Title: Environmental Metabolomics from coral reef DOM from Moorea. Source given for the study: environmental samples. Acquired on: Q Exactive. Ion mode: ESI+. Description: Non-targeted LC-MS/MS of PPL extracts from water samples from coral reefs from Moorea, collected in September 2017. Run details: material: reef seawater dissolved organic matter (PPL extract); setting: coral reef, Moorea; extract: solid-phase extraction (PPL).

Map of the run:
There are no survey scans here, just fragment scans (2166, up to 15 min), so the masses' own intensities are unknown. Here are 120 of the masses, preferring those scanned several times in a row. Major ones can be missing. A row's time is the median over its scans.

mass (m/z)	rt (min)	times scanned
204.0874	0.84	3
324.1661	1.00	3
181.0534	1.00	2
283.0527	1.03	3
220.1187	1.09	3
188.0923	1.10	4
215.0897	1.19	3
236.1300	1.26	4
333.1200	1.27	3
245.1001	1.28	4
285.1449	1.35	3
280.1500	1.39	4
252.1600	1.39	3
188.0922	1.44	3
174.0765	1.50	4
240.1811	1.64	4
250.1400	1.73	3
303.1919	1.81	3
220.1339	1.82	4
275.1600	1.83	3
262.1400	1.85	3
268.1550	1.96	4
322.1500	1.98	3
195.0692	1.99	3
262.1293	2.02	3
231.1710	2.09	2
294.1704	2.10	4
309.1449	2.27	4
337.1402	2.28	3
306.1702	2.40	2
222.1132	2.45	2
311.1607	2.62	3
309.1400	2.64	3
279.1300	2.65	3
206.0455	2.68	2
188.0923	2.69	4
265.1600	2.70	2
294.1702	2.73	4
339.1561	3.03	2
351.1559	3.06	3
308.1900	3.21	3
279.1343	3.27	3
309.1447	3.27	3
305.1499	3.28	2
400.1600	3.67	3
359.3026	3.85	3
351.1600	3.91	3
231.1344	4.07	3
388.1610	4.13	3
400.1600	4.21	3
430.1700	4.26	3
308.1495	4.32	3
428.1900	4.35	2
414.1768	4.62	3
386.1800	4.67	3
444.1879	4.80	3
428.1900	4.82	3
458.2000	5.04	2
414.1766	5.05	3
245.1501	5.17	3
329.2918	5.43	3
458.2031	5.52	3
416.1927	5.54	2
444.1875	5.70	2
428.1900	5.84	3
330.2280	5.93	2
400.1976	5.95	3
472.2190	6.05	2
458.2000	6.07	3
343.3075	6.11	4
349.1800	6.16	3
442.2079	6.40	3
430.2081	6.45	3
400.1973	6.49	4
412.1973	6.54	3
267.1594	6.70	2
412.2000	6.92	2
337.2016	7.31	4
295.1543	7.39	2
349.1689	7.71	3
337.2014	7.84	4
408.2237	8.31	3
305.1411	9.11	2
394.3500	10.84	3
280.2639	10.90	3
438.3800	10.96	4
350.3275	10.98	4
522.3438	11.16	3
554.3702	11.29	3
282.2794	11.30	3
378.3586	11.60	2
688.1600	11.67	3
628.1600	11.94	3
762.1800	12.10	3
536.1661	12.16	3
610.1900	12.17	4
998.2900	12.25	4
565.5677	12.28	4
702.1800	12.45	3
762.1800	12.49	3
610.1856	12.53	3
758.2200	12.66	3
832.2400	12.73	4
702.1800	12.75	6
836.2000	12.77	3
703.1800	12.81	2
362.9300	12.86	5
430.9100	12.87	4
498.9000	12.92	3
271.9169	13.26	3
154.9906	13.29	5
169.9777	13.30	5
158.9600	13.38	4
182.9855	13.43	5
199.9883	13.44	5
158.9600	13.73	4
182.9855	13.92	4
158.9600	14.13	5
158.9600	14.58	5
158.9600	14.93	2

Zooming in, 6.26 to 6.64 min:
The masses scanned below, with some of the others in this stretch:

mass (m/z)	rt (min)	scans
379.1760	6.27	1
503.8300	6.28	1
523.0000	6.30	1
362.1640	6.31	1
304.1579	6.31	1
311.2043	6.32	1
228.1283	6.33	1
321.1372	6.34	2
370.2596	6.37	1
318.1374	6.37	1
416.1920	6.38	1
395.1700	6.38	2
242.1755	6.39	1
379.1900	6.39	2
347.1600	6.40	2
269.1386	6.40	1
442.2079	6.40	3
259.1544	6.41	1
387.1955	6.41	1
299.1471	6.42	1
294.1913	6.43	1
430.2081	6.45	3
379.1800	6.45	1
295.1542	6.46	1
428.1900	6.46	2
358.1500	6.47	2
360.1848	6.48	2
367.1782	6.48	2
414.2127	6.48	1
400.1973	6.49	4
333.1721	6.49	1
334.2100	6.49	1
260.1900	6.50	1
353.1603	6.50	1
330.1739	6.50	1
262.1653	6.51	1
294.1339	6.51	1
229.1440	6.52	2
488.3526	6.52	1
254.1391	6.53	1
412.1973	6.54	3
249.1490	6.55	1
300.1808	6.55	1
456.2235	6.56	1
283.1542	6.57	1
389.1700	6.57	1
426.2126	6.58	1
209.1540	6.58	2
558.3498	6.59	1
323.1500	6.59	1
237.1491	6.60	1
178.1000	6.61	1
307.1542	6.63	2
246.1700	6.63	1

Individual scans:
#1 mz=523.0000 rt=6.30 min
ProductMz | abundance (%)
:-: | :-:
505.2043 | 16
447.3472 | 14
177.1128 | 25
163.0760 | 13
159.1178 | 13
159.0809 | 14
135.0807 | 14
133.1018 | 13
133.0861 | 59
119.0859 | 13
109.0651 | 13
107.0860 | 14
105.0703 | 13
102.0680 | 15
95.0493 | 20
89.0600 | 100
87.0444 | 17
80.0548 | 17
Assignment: By mass alone: 135.0807 C9H11O+, 133.1018 C10H13+, 133.0861 C6H13O3+, 119.0859 C9H11+, 109.0651 C7H9O+, 107.0860 C8H11+, 105.0703 C8H9+, 95.0493 C6H7O+, 89.0600 C4H9O2+, 87.0444 C4H7O2+. Commonly read as 133.0861 (polyethylene glycol unit), 89.0600 (polyethylene glycol unit), though other structures fit. No formula scored well. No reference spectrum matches.

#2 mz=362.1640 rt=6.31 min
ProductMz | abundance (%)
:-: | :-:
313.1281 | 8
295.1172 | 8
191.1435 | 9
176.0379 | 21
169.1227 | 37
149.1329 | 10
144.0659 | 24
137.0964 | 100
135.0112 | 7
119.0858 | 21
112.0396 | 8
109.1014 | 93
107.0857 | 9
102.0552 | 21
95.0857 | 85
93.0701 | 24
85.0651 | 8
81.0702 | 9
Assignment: Formula candidates: C16H28NO6S+ 0.74. Under C16H28NO6S+: assigned product ions: 191.1435 C13H19O+, 176.0379 C6H10NO3S+, 169.1227 C10H17O2+, 149.1329 C11H17+, 144.0659 C6H10NO3+, 137.0964 C9H13O+, 135.0112 C4H7O3S+, 119.0858 C9H11+, 112.0396 C5H6NO2+, 109.1014 C8H13+, 107.0857 C8H11+, 102.0552 C4H8NO2+, 95.0857 C7H11+, 93.0701 C7H9+, 85.0651 C5H9O+, 81.0702 C6H9+. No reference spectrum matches.

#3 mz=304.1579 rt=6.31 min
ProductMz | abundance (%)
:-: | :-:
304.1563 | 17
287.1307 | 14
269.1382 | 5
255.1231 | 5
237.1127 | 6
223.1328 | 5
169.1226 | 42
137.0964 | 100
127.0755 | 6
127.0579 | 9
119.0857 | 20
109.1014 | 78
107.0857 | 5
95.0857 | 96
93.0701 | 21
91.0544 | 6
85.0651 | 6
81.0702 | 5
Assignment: Composition C14H26NO4S+; not identified further.
Peaks:
304.1563 precursor
287.1307 C14H23O4S+ (loss of NH3)
223.1328 C13H19O3+
169.1226 C10H17O2+
137.0964 C9H13O+
127.0755 C7H11O2+
127.0579 C7H11S+
119.0857 C9H11+
109.1014 C8H13+
107.0857 C8H11+
95.0857 C7H11+
93.0701 C7H9+
91.0544 C7H7+
85.0651 C5H9O+
81.0702 C6H9+

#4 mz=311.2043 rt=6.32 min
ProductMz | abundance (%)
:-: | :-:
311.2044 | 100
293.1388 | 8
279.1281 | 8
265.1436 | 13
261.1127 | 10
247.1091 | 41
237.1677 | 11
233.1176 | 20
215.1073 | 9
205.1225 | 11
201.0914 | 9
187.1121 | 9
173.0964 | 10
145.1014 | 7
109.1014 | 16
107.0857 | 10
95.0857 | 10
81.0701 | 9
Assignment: By mass alone: 109.1014 C8H13+, 107.0857 C8H11+, 95.0857 C7H11+, 81.0701 C6H9+. No formula scored well. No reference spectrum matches.

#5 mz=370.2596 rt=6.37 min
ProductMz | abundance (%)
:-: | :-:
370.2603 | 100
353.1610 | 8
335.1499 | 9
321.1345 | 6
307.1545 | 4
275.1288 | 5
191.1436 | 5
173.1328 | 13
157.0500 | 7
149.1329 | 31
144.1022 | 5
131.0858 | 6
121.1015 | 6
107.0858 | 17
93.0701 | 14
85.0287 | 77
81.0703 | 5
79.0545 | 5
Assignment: Lipid: CAR 13:2;O (C20H35NO5, [M+H]+). Only the carbons, unsaturation and extra oxygens of the chain are known.
Peaks:
370.2603 precursor
191.1436 C13H19O+
173.1328 C13H17+
157.0500 C7H9O4+
149.1329 C11H17+
144.1022 C7H14NO2+
131.0858 C10H11+
121.1015 C9H13+
107.0858 C8H11+
93.0701 C7H9+
85.0287 C4H5O2+
81.0703 C6H9+
79.0545 C6H7+

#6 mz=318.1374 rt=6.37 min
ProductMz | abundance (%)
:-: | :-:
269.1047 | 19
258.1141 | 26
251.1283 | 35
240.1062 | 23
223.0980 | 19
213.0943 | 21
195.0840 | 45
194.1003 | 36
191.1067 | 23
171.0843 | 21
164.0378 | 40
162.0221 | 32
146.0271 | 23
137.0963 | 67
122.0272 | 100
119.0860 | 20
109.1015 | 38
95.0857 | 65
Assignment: Likely formula C14H23NO5S ([M+H]+, ion C14H24NO5S+). Class: Carboxylic acids and derivatives.
Peaks:
251.1283 C14H19O4+
240.1062 C12H18NO2S+ (loss of C2H6O3)
213.0943 C11H17O2S+
195.0840 C11H15OS+
194.1003 C11H16NS+
191.1067 C12H15O2+
171.0843 C9H15OS+
164.0378 C5H10NO3S+
162.0221 C5H8NO3S+
146.0271 C5H8NO2S+
137.0963 C9H13O+
122.0272 C3H8NO2S+
119.0860 C9H11+
109.1015 C8H13+
95.0857 C7H11+

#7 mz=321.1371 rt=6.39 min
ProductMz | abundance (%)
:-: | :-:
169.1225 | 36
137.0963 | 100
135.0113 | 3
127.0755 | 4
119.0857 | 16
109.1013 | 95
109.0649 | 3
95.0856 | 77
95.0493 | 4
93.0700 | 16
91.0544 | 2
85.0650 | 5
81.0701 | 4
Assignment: Formula candidates: C14H25O6S+ 0.90; C17H22ClN2O2+ 0.10. The first would be C14H24O6S as [M+H]+. Under C14H25O6S+: fragment formulas: 169.1225 C10H17O2+, 137.0963 C9H13O+, 127.0755 C7H11O2+, 119.0857 C9H11+, 109.1013 C8H13+, 95.0856 C7H11+, 93.0700 C7H9+, 85.0650 C5H9O+. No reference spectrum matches.

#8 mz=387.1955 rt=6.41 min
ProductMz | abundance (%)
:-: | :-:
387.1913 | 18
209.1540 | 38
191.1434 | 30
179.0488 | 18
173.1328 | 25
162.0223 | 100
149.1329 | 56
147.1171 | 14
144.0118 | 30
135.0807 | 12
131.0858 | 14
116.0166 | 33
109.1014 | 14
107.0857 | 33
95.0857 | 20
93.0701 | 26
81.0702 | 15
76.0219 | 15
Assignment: Formula candidates: C18H31N2O5S+ 0.87. The first would be C18H30N2O5S as [M+H]+. Under C18H31N2O5S+: assigned product ions: 209.1540 C13H21O2+, 191.1434 C13H19O+, 173.1328 C13H17+, 162.0223 C5H8NO3S+, 149.1329 C11H17+, 147.1171 C11H15+, 144.0118 C5H6NO2S+, 135.0807 C9H11O+, 131.0858 C10H11+, 116.0166 C4H6NOS+, 109.1014 C8H13+, 107.0857 C8H11+, 95.0857 C7H11+, 93.0701 C7H9+, 81.0702 C6H9+, 76.0219 C2H6NS+. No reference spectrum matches.

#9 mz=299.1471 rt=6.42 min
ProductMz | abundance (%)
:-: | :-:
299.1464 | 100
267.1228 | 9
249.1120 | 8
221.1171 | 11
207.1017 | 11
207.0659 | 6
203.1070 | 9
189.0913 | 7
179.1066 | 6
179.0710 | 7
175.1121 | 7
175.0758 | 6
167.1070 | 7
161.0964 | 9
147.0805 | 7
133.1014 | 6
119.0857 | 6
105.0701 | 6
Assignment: Composition C13H24NaO6+; not identified further. Another ion of the same compound would help confirm this.
Peaks:
299.1464 precursor
221.1171 C13H17O3+
207.1017 C12H15O3+
203.1070 C13H15O2+
189.0913 C12H13O2+
179.1066 C11H15O2+
179.0710 C10H11O3+
175.1121 C12H15O+
175.0758 C11H11O2+
167.1070 C10H15O2+
161.0964 C11H13O+
147.0805 C10H11O+
133.1014 C10H13+
119.0857 C9H11+
105.0701 C8H9+

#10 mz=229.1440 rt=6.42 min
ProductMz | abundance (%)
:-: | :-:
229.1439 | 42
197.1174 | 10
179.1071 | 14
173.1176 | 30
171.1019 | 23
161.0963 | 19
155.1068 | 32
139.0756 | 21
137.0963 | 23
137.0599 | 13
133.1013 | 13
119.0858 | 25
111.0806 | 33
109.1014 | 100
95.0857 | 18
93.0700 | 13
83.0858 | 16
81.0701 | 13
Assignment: Likely formula C12H20O4 ([M+H]+, ion C12H21O4+).
Peaks:
229.1439 precursor
197.1174 C11H17O3+ (loss of CH4O)
179.1071 C11H15O2+
173.1176 C9H17O3+ (loss of C3H4O)
171.1019 C9H15O3+ (loss of C3H6O)
161.0963 C11H13O+
155.1068 C9H15O2+ (loss of C3H6O2)
139.0756 C8H11O2+ (loss of C4H10O2)
137.0963 C9H13O+ (loss of C3H8O3)
133.1013 C10H13+
119.0858 C9H11+
111.0806 C7H11O+
109.1014 C8H13+
95.0857 C7H11+
93.0700 C7H9+
83.0858 C6H11+
81.0701 C6H9+

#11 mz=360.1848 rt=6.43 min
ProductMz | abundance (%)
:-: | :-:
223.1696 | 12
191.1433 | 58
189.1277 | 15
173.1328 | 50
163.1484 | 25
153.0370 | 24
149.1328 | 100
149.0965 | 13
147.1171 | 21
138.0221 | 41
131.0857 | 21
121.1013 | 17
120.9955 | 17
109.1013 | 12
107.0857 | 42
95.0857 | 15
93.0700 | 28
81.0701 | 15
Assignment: Likely formula C17H29NO5S ([M+H]+, ion C17H30NO5S+). Class: Carboxylic acids and derivatives.
Peaks:
223.1696 C14H23O2+
191.1433 C13H19O+
189.1277 C13H17O+
173.1328 C13H17+
163.1484 C12H19+
153.0370 C8H9OS+
149.1328 C11H17+
149.0965 C10H13O+
147.1171 C11H15+
138.0221 C3H8NO3S+
131.0857 C10H11+
121.1013 C9H13+
120.9955 C3H5O3S+
109.1013 C8H13+
107.0857 C8H11+
95.0857 C7H11+
93.0700 C7H9+
81.0701 C6H9+

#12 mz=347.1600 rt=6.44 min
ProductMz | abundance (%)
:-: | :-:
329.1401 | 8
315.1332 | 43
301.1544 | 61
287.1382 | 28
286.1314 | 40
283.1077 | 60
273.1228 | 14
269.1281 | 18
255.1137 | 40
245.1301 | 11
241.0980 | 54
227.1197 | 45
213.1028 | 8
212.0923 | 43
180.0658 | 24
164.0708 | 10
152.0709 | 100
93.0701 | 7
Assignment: Reads as metal adduct ion.

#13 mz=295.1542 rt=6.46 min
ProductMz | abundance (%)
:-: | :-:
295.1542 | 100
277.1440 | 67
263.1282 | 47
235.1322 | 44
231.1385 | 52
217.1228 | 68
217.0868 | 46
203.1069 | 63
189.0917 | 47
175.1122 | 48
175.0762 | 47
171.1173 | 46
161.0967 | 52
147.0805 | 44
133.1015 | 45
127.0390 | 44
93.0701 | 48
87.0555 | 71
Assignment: Likely formula C16H22O5 ([M+H]+, ion C16H23O5+).
Peaks:
295.1542 precursor
277.1440 C16H21O4+ (loss of H2O)
263.1282 C15H19O4+ (loss of CH4O)
231.1385 C15H19O2+ (loss of CH2O2 + H2O)
217.1228 C14H17O2+ (loss of C2H6O3)
217.0868 C13H13O3+
203.1069 C13H15O2+ (loss of C3H8O3)
189.0917 C12H13O2+
175.1122 C12H15O+
175.0762 C11H11O2+
171.1173 C13H15+
161.0967 C11H13O+
147.0805 C10H11O+
133.1015 C10H13+
127.0390 C6H7O3+
93.0701 C7H9+

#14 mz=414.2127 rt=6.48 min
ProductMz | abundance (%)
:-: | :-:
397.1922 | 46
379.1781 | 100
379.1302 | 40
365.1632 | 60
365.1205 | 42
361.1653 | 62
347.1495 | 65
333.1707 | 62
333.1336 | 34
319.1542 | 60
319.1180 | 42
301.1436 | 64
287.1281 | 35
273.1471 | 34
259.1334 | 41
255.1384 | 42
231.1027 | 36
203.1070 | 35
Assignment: Likely formula C20H28O8 ([M+NH4]+, ion C20H32NO8+).
Peaks:
361.1653 C20H25O6+ (loss of 2 H2O + NH3)
347.1495 C19H23O6+
333.1707 C19H25O5+
333.1336 C18H21O6+
319.1542 C18H23O5+
319.1180 C17H19O6+
301.1436 C18H21O4+
287.1281 C17H19O4+
255.1384 C17H19O2+
203.1070 C13H15O2+

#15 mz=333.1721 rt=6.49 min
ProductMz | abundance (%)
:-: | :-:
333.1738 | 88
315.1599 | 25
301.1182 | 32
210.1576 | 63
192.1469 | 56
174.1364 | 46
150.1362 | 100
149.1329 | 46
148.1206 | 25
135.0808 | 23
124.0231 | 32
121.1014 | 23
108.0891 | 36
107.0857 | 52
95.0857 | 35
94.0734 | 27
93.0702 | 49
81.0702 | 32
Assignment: By mass alone: 149.1329 C11H17+, 135.0808 C9H11O+, 121.1014 C9H13+, 107.0857 C8H11+, 95.0857 C7H11+, 93.0702 C7H9+, 81.0702 C6H9+. No formula scored well. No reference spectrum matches.

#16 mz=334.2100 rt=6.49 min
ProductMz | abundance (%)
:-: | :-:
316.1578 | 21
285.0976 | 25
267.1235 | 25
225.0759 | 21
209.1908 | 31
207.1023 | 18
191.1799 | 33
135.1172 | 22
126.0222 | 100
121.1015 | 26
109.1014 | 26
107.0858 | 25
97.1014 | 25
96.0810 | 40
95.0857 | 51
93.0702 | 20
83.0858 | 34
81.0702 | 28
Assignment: By mass alone: 135.1172 C10H15+, 121.1015 C9H13+, 109.1014 C8H13+, 107.0858 C8H11+, 97.1014 C7H13+, 96.0810 C6H10N+, 95.0857 C7H11+, 93.0702 C7H9+, 83.0858 C6H11+, 81.0702 C6H9+. No formula scored well. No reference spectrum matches.

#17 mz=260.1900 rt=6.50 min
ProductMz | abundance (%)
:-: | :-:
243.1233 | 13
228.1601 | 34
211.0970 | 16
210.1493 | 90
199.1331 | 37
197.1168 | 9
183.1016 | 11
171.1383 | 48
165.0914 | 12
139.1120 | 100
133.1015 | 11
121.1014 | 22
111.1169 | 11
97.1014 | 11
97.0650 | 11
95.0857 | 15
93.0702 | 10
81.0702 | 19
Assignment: By mass alone: 111.1169 C8H15+, 97.1014 C7H13+, 95.0857 C7H11+, 81.0702 C6H9+. No formula scored well. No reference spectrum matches.

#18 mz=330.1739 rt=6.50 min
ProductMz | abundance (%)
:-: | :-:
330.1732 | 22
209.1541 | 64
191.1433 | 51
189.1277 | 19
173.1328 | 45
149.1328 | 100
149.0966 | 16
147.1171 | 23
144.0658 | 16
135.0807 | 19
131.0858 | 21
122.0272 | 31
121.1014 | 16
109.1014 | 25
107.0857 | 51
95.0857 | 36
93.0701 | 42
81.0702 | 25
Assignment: Likely formula C16H27NO4S ([M+H]+, ion C16H28NO4S+).
Peaks:
330.1732 precursor
209.1541 C13H21O2+
191.1433 C13H19O+
189.1277 C13H17O+
173.1328 C13H17+
149.1328 C11H17+
149.0966 C10H13O+
147.1171 C11H15+
144.0658 C6H10NO3+
135.0807 C9H11O+
131.0858 C10H11+
122.0272 C3H8NO2S+
121.1014 C9H13+
109.1014 C8H13+
107.0857 C8H11+
95.0857 C7H11+
93.0701 C7H9+
81.0702 C6H9+

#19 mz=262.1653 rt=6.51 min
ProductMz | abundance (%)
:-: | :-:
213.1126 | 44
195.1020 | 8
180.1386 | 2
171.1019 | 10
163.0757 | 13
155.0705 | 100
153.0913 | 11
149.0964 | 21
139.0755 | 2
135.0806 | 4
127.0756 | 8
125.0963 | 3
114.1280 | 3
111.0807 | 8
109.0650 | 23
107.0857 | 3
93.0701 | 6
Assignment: Likely formula C12H20O5 ([M+NH4]+, ion C12H24NO5+).
Peaks:
213.1126 C11H17O4+
195.1020 C11H15O3+
171.1019 C9H15O3+ (loss of C3H9NO2)
163.0757 C10H11O2+
153.0913 C9H13O2+
149.0964 C10H13O+
127.0756 C7H11O2+
111.0807 C7H11O+
109.0650 C7H9O+
93.0701 C7H9+

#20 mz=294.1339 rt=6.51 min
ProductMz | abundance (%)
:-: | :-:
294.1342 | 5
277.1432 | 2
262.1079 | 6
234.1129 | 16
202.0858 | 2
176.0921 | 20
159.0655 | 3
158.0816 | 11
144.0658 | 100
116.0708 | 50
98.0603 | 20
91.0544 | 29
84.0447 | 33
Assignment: [M+H]+ of C15H19NO5; best candidate, uncertain: dimethyl 2-[(2-phenylacetyl)amino]pentanedioate, COC(=O)CCC(NC(=O)Cc1ccccc1)C(=O)OC. Class: Carboxylic acids and derivatives.
Peaks:
294.1342 precursor
262.1079 C14H16NO4+ (loss of CH4O)
234.1129 C13H16NO3+ (loss of C2H4O2)
176.0921 C7H14NO4+
158.0816 C7H12NO3+
144.0658 C6H10NO3+
116.0708 C5H10NO2+
98.0603 C5H8NO+
91.0544 C7H7+
84.0447 C4H6NO+
Chance of each structure for C15H19NO5 [M+H]+:
dimethyl 2-[(2-phenylacetyl)amino]pentanedioate, COC(=O)CCC(NC(=O)Cc1ccccc1)C(=O)OC: 0.57
2-(3-phenylpropanoylamino)hexanedioic acid, O=C(O)CCCC(NC(=O)CCc1ccccc1)C(=O)O: 0.09
not listed: 0.34

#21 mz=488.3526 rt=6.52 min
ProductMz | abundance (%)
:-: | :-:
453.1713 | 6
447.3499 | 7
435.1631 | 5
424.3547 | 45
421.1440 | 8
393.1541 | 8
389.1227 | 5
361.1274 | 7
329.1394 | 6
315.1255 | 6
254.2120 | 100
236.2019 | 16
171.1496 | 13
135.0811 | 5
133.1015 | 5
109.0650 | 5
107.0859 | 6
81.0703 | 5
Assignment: By mass alone: 171.1496 C9H19N2O+, 135.0811 C9H11O+, 133.1015 C10H13+, 109.0650 C7H9O+, 107.0859 C8H11+, 81.0703 C6H9+. No formula scored well. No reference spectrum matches.

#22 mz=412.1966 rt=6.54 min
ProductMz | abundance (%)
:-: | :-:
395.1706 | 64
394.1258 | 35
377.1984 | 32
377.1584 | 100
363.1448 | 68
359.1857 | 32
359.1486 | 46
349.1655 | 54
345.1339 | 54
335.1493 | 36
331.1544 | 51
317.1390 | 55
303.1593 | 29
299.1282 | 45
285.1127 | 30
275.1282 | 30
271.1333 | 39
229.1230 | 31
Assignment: Composition C20H30NO8+; not identified further.
Peaks:
395.1706 C20H27O8+ (loss of NH3)
363.1448 C19H23O7+
359.1486 C20H23O6+ (loss of 2 H2O + NH3)
349.1655 C19H25O6+ (loss of CH5NO2)
345.1339 C19H21O6+
335.1493 C18H23O6+ (loss of C2H7NO2)
331.1544 C19H23O5+
317.1390 C18H21O5+
303.1593 C18H23O4+
299.1282 C18H19O4+
285.1127 C17H17O4+
275.1282 C16H19O4+
271.1333 C17H19O3+
229.1230 C15H17O2+

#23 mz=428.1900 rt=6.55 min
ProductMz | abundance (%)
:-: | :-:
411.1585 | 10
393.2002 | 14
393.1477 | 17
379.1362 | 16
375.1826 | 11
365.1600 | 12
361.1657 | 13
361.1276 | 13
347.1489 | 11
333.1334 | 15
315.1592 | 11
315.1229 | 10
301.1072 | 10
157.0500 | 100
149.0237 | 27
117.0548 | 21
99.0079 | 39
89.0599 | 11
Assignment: By mass alone: 157.0500 C7H9O4+, 117.0548 C5H9O3+, 99.0079 C4H3O3+, 89.0599 C4H9O2+. No formula scored well. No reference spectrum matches.

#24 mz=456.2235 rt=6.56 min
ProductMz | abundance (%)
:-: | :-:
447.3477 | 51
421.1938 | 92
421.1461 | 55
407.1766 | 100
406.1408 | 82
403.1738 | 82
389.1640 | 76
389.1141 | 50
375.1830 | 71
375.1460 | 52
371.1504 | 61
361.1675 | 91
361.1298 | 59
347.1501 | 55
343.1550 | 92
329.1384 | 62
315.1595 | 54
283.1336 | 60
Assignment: Composition C22H34NO9+; not identified further. This scan alone may not settle the call.

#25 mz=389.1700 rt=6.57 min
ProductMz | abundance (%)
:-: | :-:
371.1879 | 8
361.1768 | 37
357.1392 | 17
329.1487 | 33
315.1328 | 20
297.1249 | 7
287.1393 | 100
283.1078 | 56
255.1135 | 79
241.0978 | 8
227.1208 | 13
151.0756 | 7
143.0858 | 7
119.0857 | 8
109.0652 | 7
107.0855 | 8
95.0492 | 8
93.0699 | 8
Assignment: Likely formula C20H24N2O6 ([M+H]+, ion C20H25N2O6+).
Peaks:
361.1768 C19H25N2O5+ (loss of CO)
297.1249 C17H17N2O3+ (loss of C3H8O3)
287.1393 C16H19N2O3+
283.1078 C16H15N2O3+
255.1135 C15H15N2O2+
241.0978 C14H13N2O2+
151.0756 C9H11O2+
143.0858 C11H11+
119.0857 C9H11+
109.0652 C7H9O+
107.0855 C8H11+
95.0492 C6H7O+
93.0699 C7H9+

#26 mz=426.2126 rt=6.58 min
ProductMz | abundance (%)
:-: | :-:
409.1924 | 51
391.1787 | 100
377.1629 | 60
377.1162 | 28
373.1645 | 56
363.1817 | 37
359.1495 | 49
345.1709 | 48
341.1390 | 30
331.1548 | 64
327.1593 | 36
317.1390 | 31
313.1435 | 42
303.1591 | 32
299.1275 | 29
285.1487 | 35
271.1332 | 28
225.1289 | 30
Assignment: Likely formula C21H28O8 ([M+NH4]+, ion C21H32NO8+).
Peaks:
373.1645 C21H25O6+ (loss of 2 H2O + NH3)
363.1817 C20H27O6+ (loss of CH5NO2)
359.1495 C20H23O6+
345.1709 C20H25O5+
341.1390 C20H21O5+
331.1548 C19H23O5+
327.1593 C20H23O4+
317.1390 C18H21O5+
313.1435 C19H21O4+
303.1591 C18H23O4+
299.1275 C18H19O4+
285.1487 C18H21O3+

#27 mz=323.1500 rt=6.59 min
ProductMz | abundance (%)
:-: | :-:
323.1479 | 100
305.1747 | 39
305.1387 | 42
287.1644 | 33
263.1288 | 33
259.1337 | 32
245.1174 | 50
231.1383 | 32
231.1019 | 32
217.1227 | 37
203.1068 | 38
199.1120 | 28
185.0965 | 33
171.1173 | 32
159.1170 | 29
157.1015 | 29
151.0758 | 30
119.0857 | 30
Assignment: Likely formula C17H22O6 ([M+H]+, ion C17H23O6+).
Peaks:
323.1479 precursor
305.1387 C17H21O5+ (loss of H2O)
263.1288 C15H19O4+ (loss of C2H4O2)
259.1337 C16H19O3+ (loss of CH2O2 + H2O)
245.1174 C15H17O3+ (loss of C2H6O3)
231.1383 C15H19O2+ (loss of C2H4O4)
231.1019 C14H15O3+ (loss of C3H8O3)
217.1227 C14H17O2+
203.1068 C13H15O2+
199.1120 C14H15O+
185.0965 C13H13O+
171.1173 C13H15+
159.1170 C12H15+
157.1015 C12H13+
151.0758 C9H11O2+
119.0857 C9H11+

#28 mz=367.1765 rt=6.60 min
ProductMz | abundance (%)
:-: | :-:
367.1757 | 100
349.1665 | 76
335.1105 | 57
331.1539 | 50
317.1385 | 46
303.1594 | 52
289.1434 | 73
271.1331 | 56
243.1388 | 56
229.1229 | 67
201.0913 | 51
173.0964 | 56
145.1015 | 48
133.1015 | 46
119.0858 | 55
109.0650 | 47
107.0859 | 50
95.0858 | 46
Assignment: Composition C19H27O7+; not identified further.
Peaks:
367.1757 precursor
349.1665 C19H25O6+ (loss of H2O)
331.1539 C19H23O5+ (loss of 2 H2O)
317.1385 C18H21O5+
303.1594 C18H23O4+ (loss of CH2O2 + H2O)
289.1434 C17H21O4+ (loss of C2H6O3)
271.1331 C17H19O3+
243.1388 C16H19O2+
229.1229 C15H17O2+
201.0913 C13H13O2+
173.0964 C12H13O+
145.1015 C11H13+
133.1015 C10H13+
119.0858 C9H11+
109.0650 C7H9O+
107.0859 C8H11+
95.0858 C7H11+

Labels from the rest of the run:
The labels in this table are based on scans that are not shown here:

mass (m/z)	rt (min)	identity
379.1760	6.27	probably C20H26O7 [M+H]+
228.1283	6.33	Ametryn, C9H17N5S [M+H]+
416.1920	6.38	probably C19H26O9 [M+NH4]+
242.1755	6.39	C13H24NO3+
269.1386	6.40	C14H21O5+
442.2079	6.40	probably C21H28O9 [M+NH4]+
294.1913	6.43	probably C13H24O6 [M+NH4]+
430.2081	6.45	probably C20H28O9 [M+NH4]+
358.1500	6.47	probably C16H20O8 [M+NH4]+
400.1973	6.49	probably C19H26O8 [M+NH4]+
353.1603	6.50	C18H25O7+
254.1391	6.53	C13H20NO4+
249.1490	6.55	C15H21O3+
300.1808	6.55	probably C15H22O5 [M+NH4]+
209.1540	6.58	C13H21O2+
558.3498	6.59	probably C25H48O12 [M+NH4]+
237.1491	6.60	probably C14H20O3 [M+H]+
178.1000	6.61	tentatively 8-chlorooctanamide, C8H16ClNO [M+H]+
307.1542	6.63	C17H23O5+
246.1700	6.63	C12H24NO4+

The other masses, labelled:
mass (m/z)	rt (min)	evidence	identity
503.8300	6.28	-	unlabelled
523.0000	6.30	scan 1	unlabelled
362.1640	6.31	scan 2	unlabelled
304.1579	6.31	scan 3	C14H26NO4S+
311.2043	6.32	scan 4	unlabelled
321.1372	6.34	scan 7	unlabelled
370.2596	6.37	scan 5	CAR 13:2;O, C20H35NO5 [M+H]+
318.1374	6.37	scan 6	probably C14H23NO5S [M+H]+
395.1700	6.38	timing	probably [M+H-H2O]+ of the molecule that gives 430.2081 (C20H28O9)
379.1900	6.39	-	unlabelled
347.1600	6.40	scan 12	probably a metal adduct ion
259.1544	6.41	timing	probably [M+H-H2O]+ of the molecule that gives 294.1913 (C13H24O6)
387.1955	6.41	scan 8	unlabelled
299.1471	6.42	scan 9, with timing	probably [M+Na]+ of the molecule that gives 294.1913 (C13H24O6)
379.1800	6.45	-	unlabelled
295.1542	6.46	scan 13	probably C16H22O5 [M+H]+
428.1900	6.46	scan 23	unlabelled
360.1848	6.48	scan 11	probably C17H29NO5S [M+H]+
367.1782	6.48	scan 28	C19H27O7+
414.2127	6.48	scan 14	probably C20H28O8 [M+NH4]+
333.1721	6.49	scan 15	unlabelled
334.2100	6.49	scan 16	unlabelled
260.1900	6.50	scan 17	unlabelled
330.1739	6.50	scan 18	probably C16H27NO4S [M+H]+
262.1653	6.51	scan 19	probably C12H20O5 [M+NH4]+
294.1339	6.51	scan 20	tentatively dimethyl 2-[(2-phenylacetyl)amino]pentanedioate, C15H19NO5 [M+H]+
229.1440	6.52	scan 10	probably C12H20O4 [M+H]+
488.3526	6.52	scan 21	unlabelled
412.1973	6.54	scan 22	C20H30NO8+
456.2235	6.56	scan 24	probably C22H34NO9+
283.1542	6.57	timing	probably [M+H]+ of the molecule that gives 300.1808 (C15H22O5)
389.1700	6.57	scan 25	probably C20H24N2O6 [M+H]+
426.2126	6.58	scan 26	probably C21H28O8 [M+NH4]+
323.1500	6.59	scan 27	probably C17H22O6 [M+H]+

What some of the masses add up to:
- At 6.43 min, 3 masses probably come from one molecule, C13H24O6: 294.1913 [M+NH4]+, 299.1471 [M+Na]+ and 259.1544 [M+H-H2O]+.
- At 6.45 min, 2 masses probably come from one molecule, C20H28O9: 430.2081 [M+NH4]+ and 395.1700 [M+H-H2O]+.
- At 6.55 min, 2 masses probably come from one molecule, C15H22O5: 300.1808 [M+NH4]+ and 283.1542 [M+H]+.